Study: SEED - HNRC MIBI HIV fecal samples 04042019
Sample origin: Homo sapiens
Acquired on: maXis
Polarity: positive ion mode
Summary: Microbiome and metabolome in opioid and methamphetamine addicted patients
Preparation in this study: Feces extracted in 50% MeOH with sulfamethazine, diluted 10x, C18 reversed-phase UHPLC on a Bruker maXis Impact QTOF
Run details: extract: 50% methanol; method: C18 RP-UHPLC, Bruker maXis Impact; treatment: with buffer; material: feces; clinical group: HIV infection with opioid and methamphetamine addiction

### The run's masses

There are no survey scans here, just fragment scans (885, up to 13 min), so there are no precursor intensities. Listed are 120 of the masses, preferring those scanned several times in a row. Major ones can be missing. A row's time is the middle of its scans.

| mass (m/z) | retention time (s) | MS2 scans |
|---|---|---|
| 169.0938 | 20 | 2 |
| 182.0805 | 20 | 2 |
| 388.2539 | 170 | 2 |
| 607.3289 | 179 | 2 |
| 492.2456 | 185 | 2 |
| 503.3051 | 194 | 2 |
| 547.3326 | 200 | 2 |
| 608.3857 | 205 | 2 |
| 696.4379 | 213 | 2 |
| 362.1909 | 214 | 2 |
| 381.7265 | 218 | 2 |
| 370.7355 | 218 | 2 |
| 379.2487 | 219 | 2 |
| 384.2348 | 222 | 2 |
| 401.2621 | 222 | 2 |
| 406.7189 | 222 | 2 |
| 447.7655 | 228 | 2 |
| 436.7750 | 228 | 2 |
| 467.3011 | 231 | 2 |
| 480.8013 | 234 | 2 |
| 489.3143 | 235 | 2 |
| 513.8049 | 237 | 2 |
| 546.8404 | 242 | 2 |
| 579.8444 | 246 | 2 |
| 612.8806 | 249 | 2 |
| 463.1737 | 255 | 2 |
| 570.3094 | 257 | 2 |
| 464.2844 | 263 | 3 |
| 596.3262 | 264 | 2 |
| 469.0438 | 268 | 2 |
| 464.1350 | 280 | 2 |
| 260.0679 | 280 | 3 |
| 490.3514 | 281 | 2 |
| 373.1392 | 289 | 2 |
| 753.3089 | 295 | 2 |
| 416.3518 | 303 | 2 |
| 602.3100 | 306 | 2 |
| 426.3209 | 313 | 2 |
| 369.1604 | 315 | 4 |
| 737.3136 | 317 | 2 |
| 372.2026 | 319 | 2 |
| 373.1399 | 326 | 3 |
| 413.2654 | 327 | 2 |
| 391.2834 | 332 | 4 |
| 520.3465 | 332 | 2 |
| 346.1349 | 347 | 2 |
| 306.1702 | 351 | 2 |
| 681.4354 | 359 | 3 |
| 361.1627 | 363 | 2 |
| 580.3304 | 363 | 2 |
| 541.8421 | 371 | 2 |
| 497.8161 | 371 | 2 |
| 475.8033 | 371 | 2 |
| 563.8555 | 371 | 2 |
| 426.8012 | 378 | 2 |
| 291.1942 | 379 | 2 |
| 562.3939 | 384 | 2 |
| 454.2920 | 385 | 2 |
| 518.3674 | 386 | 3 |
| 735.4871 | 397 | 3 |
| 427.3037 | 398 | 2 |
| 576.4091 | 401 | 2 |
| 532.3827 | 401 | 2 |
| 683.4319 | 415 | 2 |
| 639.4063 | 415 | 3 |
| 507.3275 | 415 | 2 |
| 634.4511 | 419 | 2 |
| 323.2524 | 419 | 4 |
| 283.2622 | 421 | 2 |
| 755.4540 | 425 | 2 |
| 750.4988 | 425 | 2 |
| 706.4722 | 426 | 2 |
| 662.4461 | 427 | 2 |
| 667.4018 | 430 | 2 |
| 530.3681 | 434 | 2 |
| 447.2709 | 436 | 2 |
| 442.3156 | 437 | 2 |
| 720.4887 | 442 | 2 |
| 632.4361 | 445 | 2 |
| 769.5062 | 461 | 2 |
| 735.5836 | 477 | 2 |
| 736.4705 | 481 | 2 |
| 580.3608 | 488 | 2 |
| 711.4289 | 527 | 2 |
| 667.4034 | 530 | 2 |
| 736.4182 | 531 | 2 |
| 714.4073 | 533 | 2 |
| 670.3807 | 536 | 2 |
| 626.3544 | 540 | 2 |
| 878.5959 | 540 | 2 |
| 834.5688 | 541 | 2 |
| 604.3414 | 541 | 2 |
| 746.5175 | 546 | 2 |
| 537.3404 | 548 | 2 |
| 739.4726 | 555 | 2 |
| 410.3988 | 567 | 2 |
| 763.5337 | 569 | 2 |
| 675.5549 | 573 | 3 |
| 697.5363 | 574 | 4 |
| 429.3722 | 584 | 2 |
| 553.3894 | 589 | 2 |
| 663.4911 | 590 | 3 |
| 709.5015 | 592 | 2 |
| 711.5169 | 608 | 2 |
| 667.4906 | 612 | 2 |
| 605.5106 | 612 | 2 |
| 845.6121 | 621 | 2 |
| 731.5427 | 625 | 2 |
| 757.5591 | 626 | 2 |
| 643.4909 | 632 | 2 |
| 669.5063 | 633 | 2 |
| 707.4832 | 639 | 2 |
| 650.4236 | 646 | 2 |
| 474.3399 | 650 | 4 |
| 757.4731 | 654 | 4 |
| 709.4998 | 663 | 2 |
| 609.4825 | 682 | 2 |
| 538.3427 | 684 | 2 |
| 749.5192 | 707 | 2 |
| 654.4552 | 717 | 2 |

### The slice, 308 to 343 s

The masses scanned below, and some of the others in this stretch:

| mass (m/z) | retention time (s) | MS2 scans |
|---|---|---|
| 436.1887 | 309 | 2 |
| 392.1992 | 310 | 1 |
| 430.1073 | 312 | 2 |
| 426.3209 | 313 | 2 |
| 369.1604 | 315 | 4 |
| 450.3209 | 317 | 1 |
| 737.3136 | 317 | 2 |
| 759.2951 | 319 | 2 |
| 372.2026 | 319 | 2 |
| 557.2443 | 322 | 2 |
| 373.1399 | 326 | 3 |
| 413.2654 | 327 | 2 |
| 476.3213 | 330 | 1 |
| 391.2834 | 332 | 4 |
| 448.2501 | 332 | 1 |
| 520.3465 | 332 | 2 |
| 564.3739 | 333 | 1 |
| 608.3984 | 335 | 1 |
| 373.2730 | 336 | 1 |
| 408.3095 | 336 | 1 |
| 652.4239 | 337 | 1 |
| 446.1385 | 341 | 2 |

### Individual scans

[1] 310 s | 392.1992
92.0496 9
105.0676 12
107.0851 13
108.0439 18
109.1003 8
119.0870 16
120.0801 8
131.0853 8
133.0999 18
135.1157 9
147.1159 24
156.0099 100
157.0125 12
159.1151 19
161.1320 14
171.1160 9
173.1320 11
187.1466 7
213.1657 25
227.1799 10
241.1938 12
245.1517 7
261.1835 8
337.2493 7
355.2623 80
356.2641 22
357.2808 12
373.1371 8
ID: [M+H]+ of C20H29N3O3S; best candidate, uncertain: CC(C)CN(CC(O)C(N)Cc1ccccc1)S(=O)(=O)c1ccc(N)cc1. Class: Benzene and substituted derivatives.
Chance of each structure for C20H29N3O3S [M+H]+:
- CC(C)CN(CC(O)C(N)Cc1ccccc1)S(=O)(=O)c1ccc(N)cc1: 0.65
- none of these: 0.35
Annotated peaks:
- 261.1835 = C17H25O2+
- 245.1517 = C16H21O2+
- 241.1938 = C18H25+
- 213.1657 = C13H25S+
- 187.1466 = C14H19+
- 173.1320 = C13H17+
- 171.1160 = C13H15+
- 161.1320 = C12H17+
- 156.0099 = C6H6NO2S+
- 147.1159 = C11H15+
- 135.1157 = C10H15+
- 133.0999 = C10H13+
- 131.0853 = C10H11+
- 120.0801 = C8H10N+
- 109.1003 = C8H13+
- 108.0439 = C6H6NO+
- 107.0851 = C8H11+
- 92.0496 = C6H6N+

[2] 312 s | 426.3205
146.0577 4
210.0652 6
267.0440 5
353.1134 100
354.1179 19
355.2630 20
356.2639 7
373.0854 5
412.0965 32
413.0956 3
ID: Ion formula probably C24H44NO5+. Some main peaks are unassigned, so the spectrum may be mixed.

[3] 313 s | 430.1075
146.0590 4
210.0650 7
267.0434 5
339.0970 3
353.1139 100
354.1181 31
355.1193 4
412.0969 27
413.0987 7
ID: Best formula C18H16FN7O3S as [M+H]+; not identified further.
Annotated peaks:
- 412.0969 = C18H15FN7O2S+ loss of H2O
- 353.1139 = C17H14FN6O2+ loss of CH3NOS
- 146.0590 = C9H8NO+

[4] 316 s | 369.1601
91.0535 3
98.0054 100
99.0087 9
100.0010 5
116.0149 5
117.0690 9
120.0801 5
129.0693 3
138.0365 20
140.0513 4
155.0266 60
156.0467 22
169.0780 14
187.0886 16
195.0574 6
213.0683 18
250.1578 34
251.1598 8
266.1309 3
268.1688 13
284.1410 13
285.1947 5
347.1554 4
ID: Low-mass fragments fit 120.0801 C8H10N+, 117.0690 C9H9+.

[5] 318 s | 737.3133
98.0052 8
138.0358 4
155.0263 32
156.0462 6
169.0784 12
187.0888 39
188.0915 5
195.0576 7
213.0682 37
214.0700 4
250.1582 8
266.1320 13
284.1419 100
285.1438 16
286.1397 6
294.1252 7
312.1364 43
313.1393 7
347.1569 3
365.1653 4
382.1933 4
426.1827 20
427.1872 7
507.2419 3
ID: [M+H]+ of C37H48N6O6S2; best candidate, uncertain: Hydroxy Ritonavir, CC(C)C(NC(=O)N(C)Cc1csc(C(C)(C)O)n1)C(=O)NC(Cc1ccccc1)CC(O)C(Cc1ccccc1)NC(=O)OCc1cncs1. Class: Carboxylic acids and derivatives.
Chance of each structure for C37H48N6O6S2 [M+H]+:
- Hydroxy Ritonavir, CC(C)C(NC(=O)N(C)Cc1csc(C(C)(C)O)n1)C(=O)NC(Cc1ccccc1)CC(O)C(Cc1ccccc1)NC(=O)OCc1cncs1: 0.67
- none of these: 0.33
Annotated peaks:
- 266.1320 = C13H20N3OS+
- 195.0576 = C9H11N2OS+
- 187.0888 = C8H15N2OS+
- 169.0784 = C8H13N2S+
- 155.0263 = C6H7N2OS+
- 98.0052 = C4H4NS+

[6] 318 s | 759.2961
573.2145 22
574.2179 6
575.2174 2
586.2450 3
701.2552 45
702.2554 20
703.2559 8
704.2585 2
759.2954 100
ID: Appears at about the same time as scan 5, and the two masses fit one molecule, C37H48N6O6S2, as [M+H]+ there and [M+Na]+ here. That would make the ion C37H48N6NaO6S2+.

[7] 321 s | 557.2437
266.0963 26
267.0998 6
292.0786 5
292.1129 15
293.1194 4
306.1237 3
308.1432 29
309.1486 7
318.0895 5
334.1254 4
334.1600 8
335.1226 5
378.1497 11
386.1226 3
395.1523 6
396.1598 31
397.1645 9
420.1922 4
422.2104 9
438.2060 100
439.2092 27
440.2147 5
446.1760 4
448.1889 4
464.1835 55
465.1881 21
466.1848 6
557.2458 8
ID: Tentatively CC(C)c1c(C(=O)Nc2ccccc2)c(-c2ccc(F)cc2)c(-c2ccccc2)n1CCC(O)CC(=O)CC(=O)O or a related isomer (C33H33FN2O5, [M+H]+). Class: Pyrroles.
Annotated peaks:
- 557.2458 = C33H34FN2O5+ (precursor)
- 446.1760 = C27H25FNO4+
- 395.1523 = C26H20FN2O+
- 378.1497 = C23H21FNO3+
- 335.1226 = C25H16F+
- 334.1600 = C22H21FNO+
- 292.1129 = C19H15FNO+

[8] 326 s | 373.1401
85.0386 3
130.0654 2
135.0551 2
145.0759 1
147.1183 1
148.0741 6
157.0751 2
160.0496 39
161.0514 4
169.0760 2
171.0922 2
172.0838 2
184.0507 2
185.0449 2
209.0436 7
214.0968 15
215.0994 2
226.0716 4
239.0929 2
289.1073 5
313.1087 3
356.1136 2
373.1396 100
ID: Ion C20H17N6O2+, likely [M+H]+ of C20H16N6O2; structure open. Class: Organooxygen compounds.
Chance of each structure for C20H16N6O2 [M+H]+:
- Cc1cc(C#N)cc(C)c1Oc1cc(N)nc(Nc2ccc(C#N)c(O)c2)n1 (in silico): 0.15
- none of these: 0.85
Annotated peaks:
- 373.1396 = C20H17N6O2+ (precursor)
- 356.1136 = C20H14N5O2+ loss of NH3
- 313.1087 = C19H13N4O+ loss of CH4N2O
- 289.1073 = C17H13N4O+ loss of C3H4N2O
- 226.0716 = C11H8N5O+
- 214.0968 = C12H12N3O+
- 185.0449 = C9H5N4O+
- 184.0507 = C10H6N3O+
- 169.0760 = C11H9N2+
- 160.0496 = C8H6N3O+
- 157.0751 = C10H9N2+
- 148.0741 = C7H8N4+•
- 135.0551 = C7H7N2O+
- 130.0654 = C9H8N+
- 85.0386 = C3H5N2O+

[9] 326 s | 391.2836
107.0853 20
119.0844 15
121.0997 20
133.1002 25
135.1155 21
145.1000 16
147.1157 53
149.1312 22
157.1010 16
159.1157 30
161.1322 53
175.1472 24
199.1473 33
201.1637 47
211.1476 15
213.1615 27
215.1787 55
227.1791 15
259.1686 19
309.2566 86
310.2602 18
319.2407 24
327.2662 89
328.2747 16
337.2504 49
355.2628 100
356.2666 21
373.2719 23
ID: [M+H]+ of 12-Ketolithocholic acid (C24H38O4); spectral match. OC1CCC2(C)C(CCC3C2CC(=O)C2(C)C(C(C)CCC(=O)O)CCC32)C1.
Annotated peaks:
- 373.2719 = C24H37O3+ loss of H2O
- 355.2628 = C24H35O2+ loss of 2 H2O
- 337.2504 = C24H33O+ loss of 3 H2O
- 328.2747 = C23H36O+•
- 327.2662 = C23H35O+ loss of CH2O2 + H2O
- 319.2407 = C24H31+
- 309.2566 = C23H33+
- 259.1686 = C17H23O2+
- 227.1791 = C17H23+
- 215.1787 = C16H23+
- 211.1476 = C16H19+
- 201.1637 = C15H21+
- 199.1473 = C15H19+
- 175.1472 = C13H19+
- 161.1322 = C12H17+
- 159.1157 = C12H15+
- 157.1010 = C12H13+
- 149.1312 = C11H17+
- 147.1157 = C11H15+
- 145.1000 = C11H13+
- 135.1155 = C10H15+
- 133.1002 = C10H13+
- 119.0844 = C9H11+
- 107.0853 = C8H11+

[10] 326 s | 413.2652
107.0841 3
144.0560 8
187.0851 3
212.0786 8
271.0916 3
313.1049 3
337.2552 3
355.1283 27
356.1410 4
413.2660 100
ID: Comes out with scan 9, and the two masses fit one molecule, C24H38O4, as [M+H]+ there and [M+Na]+ here. So this ion is probably C24H38NaO4+.

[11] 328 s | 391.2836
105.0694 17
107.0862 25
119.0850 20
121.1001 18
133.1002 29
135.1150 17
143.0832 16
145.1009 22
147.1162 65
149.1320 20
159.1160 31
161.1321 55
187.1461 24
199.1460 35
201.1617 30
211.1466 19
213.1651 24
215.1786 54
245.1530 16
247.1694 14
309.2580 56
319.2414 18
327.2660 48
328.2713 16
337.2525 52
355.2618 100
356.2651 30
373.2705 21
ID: Level 2: 12-Ketolithocholic acid | C24H38O4 | [M+H]+ | C1CC2(C)C(CCC3C2CC(=O)C2(C)C(C(C)CCC(=O)O)CCC32)CC1O Stereochemistry is not determined. (Lipids and lipid-like molecules / Steroids and steroid derivatives).
Annotated peaks:
- 373.2705 = C24H37O3+ loss of H2O
- 355.2618 = C24H35O2+ loss of 2 H2O
- 337.2525 = C24H33O+ loss of 3 H2O
- 327.2660 = C23H35O+ loss of CH2O2 + H2O
- 319.2414 = C24H31+
- 309.2580 = C23H33+
- 247.1694 = C16H23O2+
- 245.1530 = C16H21O2+
- 215.1786 = C16H23+
- 211.1466 = C16H19+
- 161.1321 = C12H17+
- 159.1160 = C12H15+
- 149.1320 = C11H17+
- 147.1162 = C11H15+
- 145.1009 = C11H13+
- 133.1002 = C10H13+
- 121.1001 = C9H13+
- 119.0850 = C9H11+
- 105.0694 = C8H9+

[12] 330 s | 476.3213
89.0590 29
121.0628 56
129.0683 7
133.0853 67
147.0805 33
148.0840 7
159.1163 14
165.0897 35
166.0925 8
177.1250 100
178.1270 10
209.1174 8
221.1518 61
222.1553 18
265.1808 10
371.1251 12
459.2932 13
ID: Ion C24H46NO8+, likely [M+NH4]+ of C24H42O8; structure open.
Chance of each structure for C24H42O8 [M+NH4]+:
- CC(C)(C)c1ccc(OCCOCCOCCOCCOCCOCCOCCO)cc1 (in silico): 0.20
- none of these: 0.80
Annotated peaks:
- 459.2932 = C24H43O8+ loss of NH3
- 221.1518 = C14H21O2+
- 209.1174 = C12H17O3+
- 165.0897 = C10H13O2+
- 159.1163 = C12H15+
- 147.0805 = C10H11O+
- 133.0853 = C6H13O3+
- 89.0590 = C4H9O2+

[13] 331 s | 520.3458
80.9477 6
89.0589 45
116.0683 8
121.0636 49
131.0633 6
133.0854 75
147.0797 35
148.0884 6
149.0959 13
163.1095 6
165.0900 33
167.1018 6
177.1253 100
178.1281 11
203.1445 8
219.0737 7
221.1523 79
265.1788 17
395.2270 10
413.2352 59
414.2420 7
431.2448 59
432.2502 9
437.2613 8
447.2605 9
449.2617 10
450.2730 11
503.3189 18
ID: Ion C26H50NO9+, likely [M+NH4]+ of C26H46O9; structure open.
Chance of each structure for C26H46O9 [M+NH4]+:
- CC(C)(C)c1ccc(OCCOCCOCCOCCOCCOCCOCCOCCO)cc1 (in silico): 0.13
- none of these: 0.87
Annotated peaks:
- 503.3189 = C26H47O9+ loss of NH3
- 395.2270 = C18H35O9+
- 265.1788 = C16H25O3+
- 221.1523 = C14H21O2+
- 165.0900 = C10H13O2+
- 149.0959 = C10H13O+
- 147.0797 = C10H11O+
- 133.0854 = C6H13O3+
- 121.0636 = C8H9O+
- 89.0589 = C4H9O2+

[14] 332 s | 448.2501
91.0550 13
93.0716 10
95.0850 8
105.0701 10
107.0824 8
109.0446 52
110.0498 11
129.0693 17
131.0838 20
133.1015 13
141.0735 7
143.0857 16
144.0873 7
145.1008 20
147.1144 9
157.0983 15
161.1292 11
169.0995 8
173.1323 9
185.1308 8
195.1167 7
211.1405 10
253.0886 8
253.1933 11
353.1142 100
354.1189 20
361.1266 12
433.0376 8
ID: Low-mass fragments fit 173.1323 C13H17+, 145.1008 C11H13+, 143.0857 C11H11+, 133.1015 C10H13+, 129.0693 C10H9+, 105.0701 C8H9+, 95.0850 C7H11+.

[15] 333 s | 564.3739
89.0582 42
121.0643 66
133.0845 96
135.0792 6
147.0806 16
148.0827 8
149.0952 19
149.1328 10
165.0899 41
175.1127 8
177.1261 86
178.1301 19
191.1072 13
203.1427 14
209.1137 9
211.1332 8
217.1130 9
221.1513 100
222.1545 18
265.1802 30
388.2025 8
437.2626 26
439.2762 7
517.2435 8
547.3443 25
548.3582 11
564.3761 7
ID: Ion formula C28H54NO10+; adduct and structure open. This scan alone may not settle the call.
Annotated peaks:
- 564.3761 = C28H54NO10+ (precursor)
- 547.3443 = C28H51O10+ loss of NH3
- 265.1802 = C16H25O3+
- 211.1332 = C12H19O3+
- 203.1427 = C14H19O+
- 177.1261 = C12H17O+
- 165.0899 = C10H13O2+
- 149.1328 = C11H17+
- 149.0952 = C10H13O+
- 147.0806 = C10H11O+
- 135.0792 = C9H11O+
- 133.0845 = C6H13O3+
- 121.0643 = C8H9O+

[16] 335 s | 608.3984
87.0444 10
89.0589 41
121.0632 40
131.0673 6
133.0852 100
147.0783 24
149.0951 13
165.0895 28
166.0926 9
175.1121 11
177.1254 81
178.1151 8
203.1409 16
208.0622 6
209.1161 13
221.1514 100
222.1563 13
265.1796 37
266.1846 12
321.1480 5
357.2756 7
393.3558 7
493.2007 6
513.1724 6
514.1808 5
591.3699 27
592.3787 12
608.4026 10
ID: Ion formula C30H58NO11+; adduct and structure open. This scan alone may not settle the call.

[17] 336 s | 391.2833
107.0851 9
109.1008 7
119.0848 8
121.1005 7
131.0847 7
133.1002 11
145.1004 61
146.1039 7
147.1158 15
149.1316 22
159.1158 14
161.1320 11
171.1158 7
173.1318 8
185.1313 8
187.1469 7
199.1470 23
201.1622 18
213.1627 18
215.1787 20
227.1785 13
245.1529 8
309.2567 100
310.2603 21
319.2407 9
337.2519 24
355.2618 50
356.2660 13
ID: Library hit: 12-Ketolithocholic acid; C24H38O4; [M+H]+; CC(CCC(=O)O)C1CCC2C3CCC4CC(O)CCC4(C)C3CC(=O)C12C. Compound class: Lipids and lipid-like molecules > Steroids and steroid derivatives.
Annotated peaks:
- 355.2618 = C24H35O2+ loss of 2 H2O
- 337.2519 = C24H33O+ loss of 3 H2O
- 319.2407 = C24H31+
- 309.2567 = C23H33+
- 245.1529 = C16H21O2+
- 227.1785 = C17H23+
- 215.1787 = C16H23+
- 213.1627 = C16H21+
- 201.1622 = C15H21+
- 199.1470 = C15H19+
- 187.1469 = C14H19+
- 185.1313 = C14H17+
- 173.1318 = C13H17+
- 171.1158 = C13H15+
- 161.1320 = C12H17+
- 159.1158 = C12H15+
- 149.1316 = C11H17+
- 147.1158 = C11H15+
- 145.1004 = C11H13+
- 133.1002 = C10H13+
- 131.0847 = C10H11+
- 121.1005 = C9H13+
- 119.0848 = C9H11+
- 109.1008 = C8H13+
- 107.0851 = C8H11+

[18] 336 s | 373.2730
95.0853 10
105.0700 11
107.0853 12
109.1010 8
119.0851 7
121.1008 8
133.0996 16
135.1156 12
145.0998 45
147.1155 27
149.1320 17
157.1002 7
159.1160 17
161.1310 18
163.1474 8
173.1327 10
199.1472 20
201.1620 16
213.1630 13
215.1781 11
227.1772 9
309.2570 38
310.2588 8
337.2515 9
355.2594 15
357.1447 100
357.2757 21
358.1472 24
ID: Comes out with scan 9, and together they fit one molecule, C24H38O4, as [M+H]+ there and [M+H-H2O]+ here. That would make the ion C24H37O3+.
Annotated peaks:
- 337.2515 = C24H33O+ loss of 2 H2O
- 309.2570 = C23H33+ loss of CH2O2 + H2O
- 227.1772 = C17H23+
- 215.1781 = C16H23+
- 213.1630 = C16H21+
- 201.1620 = C15H21+
- 199.1472 = C15H19+
- 173.1327 = C13H17+
- 163.1474 = C12H19+
- 161.1310 = C12H17+
- 159.1160 = C12H15+
- 157.1002 = C12H13+
- 149.1320 = C11H17+
- 147.1155 = C11H15+
- 145.0998 = C11H13+
- 135.1156 = C10H15+
- 121.1008 = C9H13+
- 119.0851 = C9H11+
- 109.1010 = C8H13+
- 107.0853 = C8H11+
- 105.0700 = C8H9+
- 95.0853 = C7H11+

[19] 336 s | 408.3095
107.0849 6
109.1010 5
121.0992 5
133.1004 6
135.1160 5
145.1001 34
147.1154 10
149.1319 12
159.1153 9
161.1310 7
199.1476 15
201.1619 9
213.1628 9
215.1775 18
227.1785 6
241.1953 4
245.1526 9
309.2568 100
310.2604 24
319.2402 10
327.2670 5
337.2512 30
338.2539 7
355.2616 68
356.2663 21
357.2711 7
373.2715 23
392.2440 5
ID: Appears at about the same time as scan 9, and the two masses fit one molecule, C24H38O4, as [M+H]+ there and [M+NH4]+ here. [M+NH4]+ of C24H38O4; best candidate, uncertain: 12-Ketolithocholic acid, CC(CCC(=O)O)C1CCC2C3CCC4CC(O)CCC4(C)C3CC(=O)C12C. Class: Steroids and steroid derivatives.
Chance of each structure for C24H38O4 [M+NH4]+:
- 12-Ketolithocholic acid, CC(CCC(=O)O)C1CCC2C3CCC4CC(O)CCC4(C)C3CC(=O)C12C: 0.57
- 7beta-Hydroxy-12-oxo-5beta-cholan-24-oic Acid, CC(CCC(=O)O)C1CCC2C3C(O)CC4CCCCC4(C)C3CC(=O)C12C: 0.07
- 3a,7k-chenodeoxy-cholic-acid, CC(CCC(=O)O)C1CCC2C3C(=O)CC4CC(O)CCC4(C)C3CCC12C: 0.06
- none of these: 0.30
Annotated peaks:
- 373.2715 = C24H37O3+ loss of H2O + NH3
- 355.2616 = C24H35O2+ loss of 2 H2O + NH3
- 337.2512 = C24H33O+
- 327.2670 = C23H35O+
- 319.2402 = C24H31+
- 309.2568 = C23H33+
- 215.1775 = C16H23+
- 213.1628 = C16H21+
- 201.1619 = C15H21+
- 199.1476 = C15H19+
- 161.1310 = C12H17+
- 159.1153 = C12H15+
- 149.1319 = C11H17+
- 147.1154 = C11H15+
- 145.1001 = C11H13+
- 135.1160 = C10H15+
- 133.1004 = C10H13+
- 109.1010 = C8H13+
- 107.0849 = C8H11+

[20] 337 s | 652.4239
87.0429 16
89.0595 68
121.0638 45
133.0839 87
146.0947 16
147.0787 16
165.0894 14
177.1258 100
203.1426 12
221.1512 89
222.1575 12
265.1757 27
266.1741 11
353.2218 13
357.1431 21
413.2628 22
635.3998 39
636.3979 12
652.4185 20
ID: Ion formula probably C32H62NO12+. This scan alone may not settle the call.

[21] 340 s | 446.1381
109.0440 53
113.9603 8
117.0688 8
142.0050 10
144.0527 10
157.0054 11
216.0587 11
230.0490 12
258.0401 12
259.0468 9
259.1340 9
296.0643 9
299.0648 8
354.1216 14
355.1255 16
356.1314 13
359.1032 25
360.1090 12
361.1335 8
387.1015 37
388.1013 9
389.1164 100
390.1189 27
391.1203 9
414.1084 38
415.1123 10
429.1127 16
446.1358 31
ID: Low-mass fragments fit 117.0688 C9H9+.

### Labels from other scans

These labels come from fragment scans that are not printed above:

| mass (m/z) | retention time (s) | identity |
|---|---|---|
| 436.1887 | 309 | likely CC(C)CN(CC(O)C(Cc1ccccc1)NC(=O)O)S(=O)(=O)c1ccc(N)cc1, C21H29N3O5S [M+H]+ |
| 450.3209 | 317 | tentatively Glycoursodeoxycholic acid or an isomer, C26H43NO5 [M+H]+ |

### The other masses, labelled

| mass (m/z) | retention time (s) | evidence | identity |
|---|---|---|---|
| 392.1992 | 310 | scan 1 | tentatively CC(C)CN(CC(O)C(N)Cc1ccccc1)S(=O)(=O)c1ccc(N)cc1, C20H29N3O3S [M+H]+ |
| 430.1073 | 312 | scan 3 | probably C18H16FN7O3S [M+H]+ |
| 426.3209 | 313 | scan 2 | tentatively C24H44NO5+ (the spectrum may be mixed) |
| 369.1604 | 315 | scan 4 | unassigned |
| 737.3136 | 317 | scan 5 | tentatively Hydroxy Ritonavir, C37H48N6O6S2 [M+H]+ |
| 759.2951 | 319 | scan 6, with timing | probably [M+Na]+ of the molecule that gives 737.3136 (tentatively Hydroxy Ritonavir) |
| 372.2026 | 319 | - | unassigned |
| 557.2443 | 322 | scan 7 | tentatively CC(C)c1c(C(=O)Nc2ccccc2)c(-c2ccc(F)cc2)c(-c2ccccc2)n1CCC(O)CC(=O)CC(=O)O or an isomer, C33H33FN2O5 [M+H]+ |
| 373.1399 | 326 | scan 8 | probably C20H16N6O2 [M+H]+ |
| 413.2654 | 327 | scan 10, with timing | probably [M+Na]+ of the molecule that gives 391.2834 (putatively 12-Ketolithocholic acid) |
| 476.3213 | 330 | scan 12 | probably C24H42O8 [M+NH4]+, in a PEG-type series, so probably a contaminant |
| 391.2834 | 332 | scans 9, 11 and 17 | putatively 12-Ketolithocholic acid, C24H38O4 [M+H]+ |
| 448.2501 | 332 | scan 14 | unassigned |
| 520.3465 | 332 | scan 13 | probably C26H46O9 [M+NH4]+, in a PEG-type series, so probably a contaminant |
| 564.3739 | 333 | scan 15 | probably C28H54NO10+, in a PEG-type series, so probably a contaminant |
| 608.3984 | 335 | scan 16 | probably C30H58NO11+, in a PEG-type series, so probably a contaminant |
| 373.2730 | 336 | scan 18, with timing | probably [M+H-H2O]+ of the molecule that gives 391.2834 (putatively 12-Ketolithocholic acid) |
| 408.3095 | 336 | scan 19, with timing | probably [M+NH4]+ of the molecule that gives 391.2834 (putatively 12-Ketolithocholic acid) |
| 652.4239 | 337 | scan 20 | tentatively C32H62NO12+, in a PEG-type series, so probably a contaminant |
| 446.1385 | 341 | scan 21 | unassigned |

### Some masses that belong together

- At 317 s, 2 masses probably come from one molecule, tentatively Hydroxy Ritonavir (C37H48N6O6S2): 737.3136 [M+H]+ and 759.2951 [M+Na]+.
- At 332 s, 4 masses probably come from one molecule, putatively 12-Ketolithocholic acid (C24H38O4): 391.2834 [M+H]+, 413.2654 [M+Na]+, 408.3095 [M+NH4]+ and 373.2730 [M+H-H2O]+.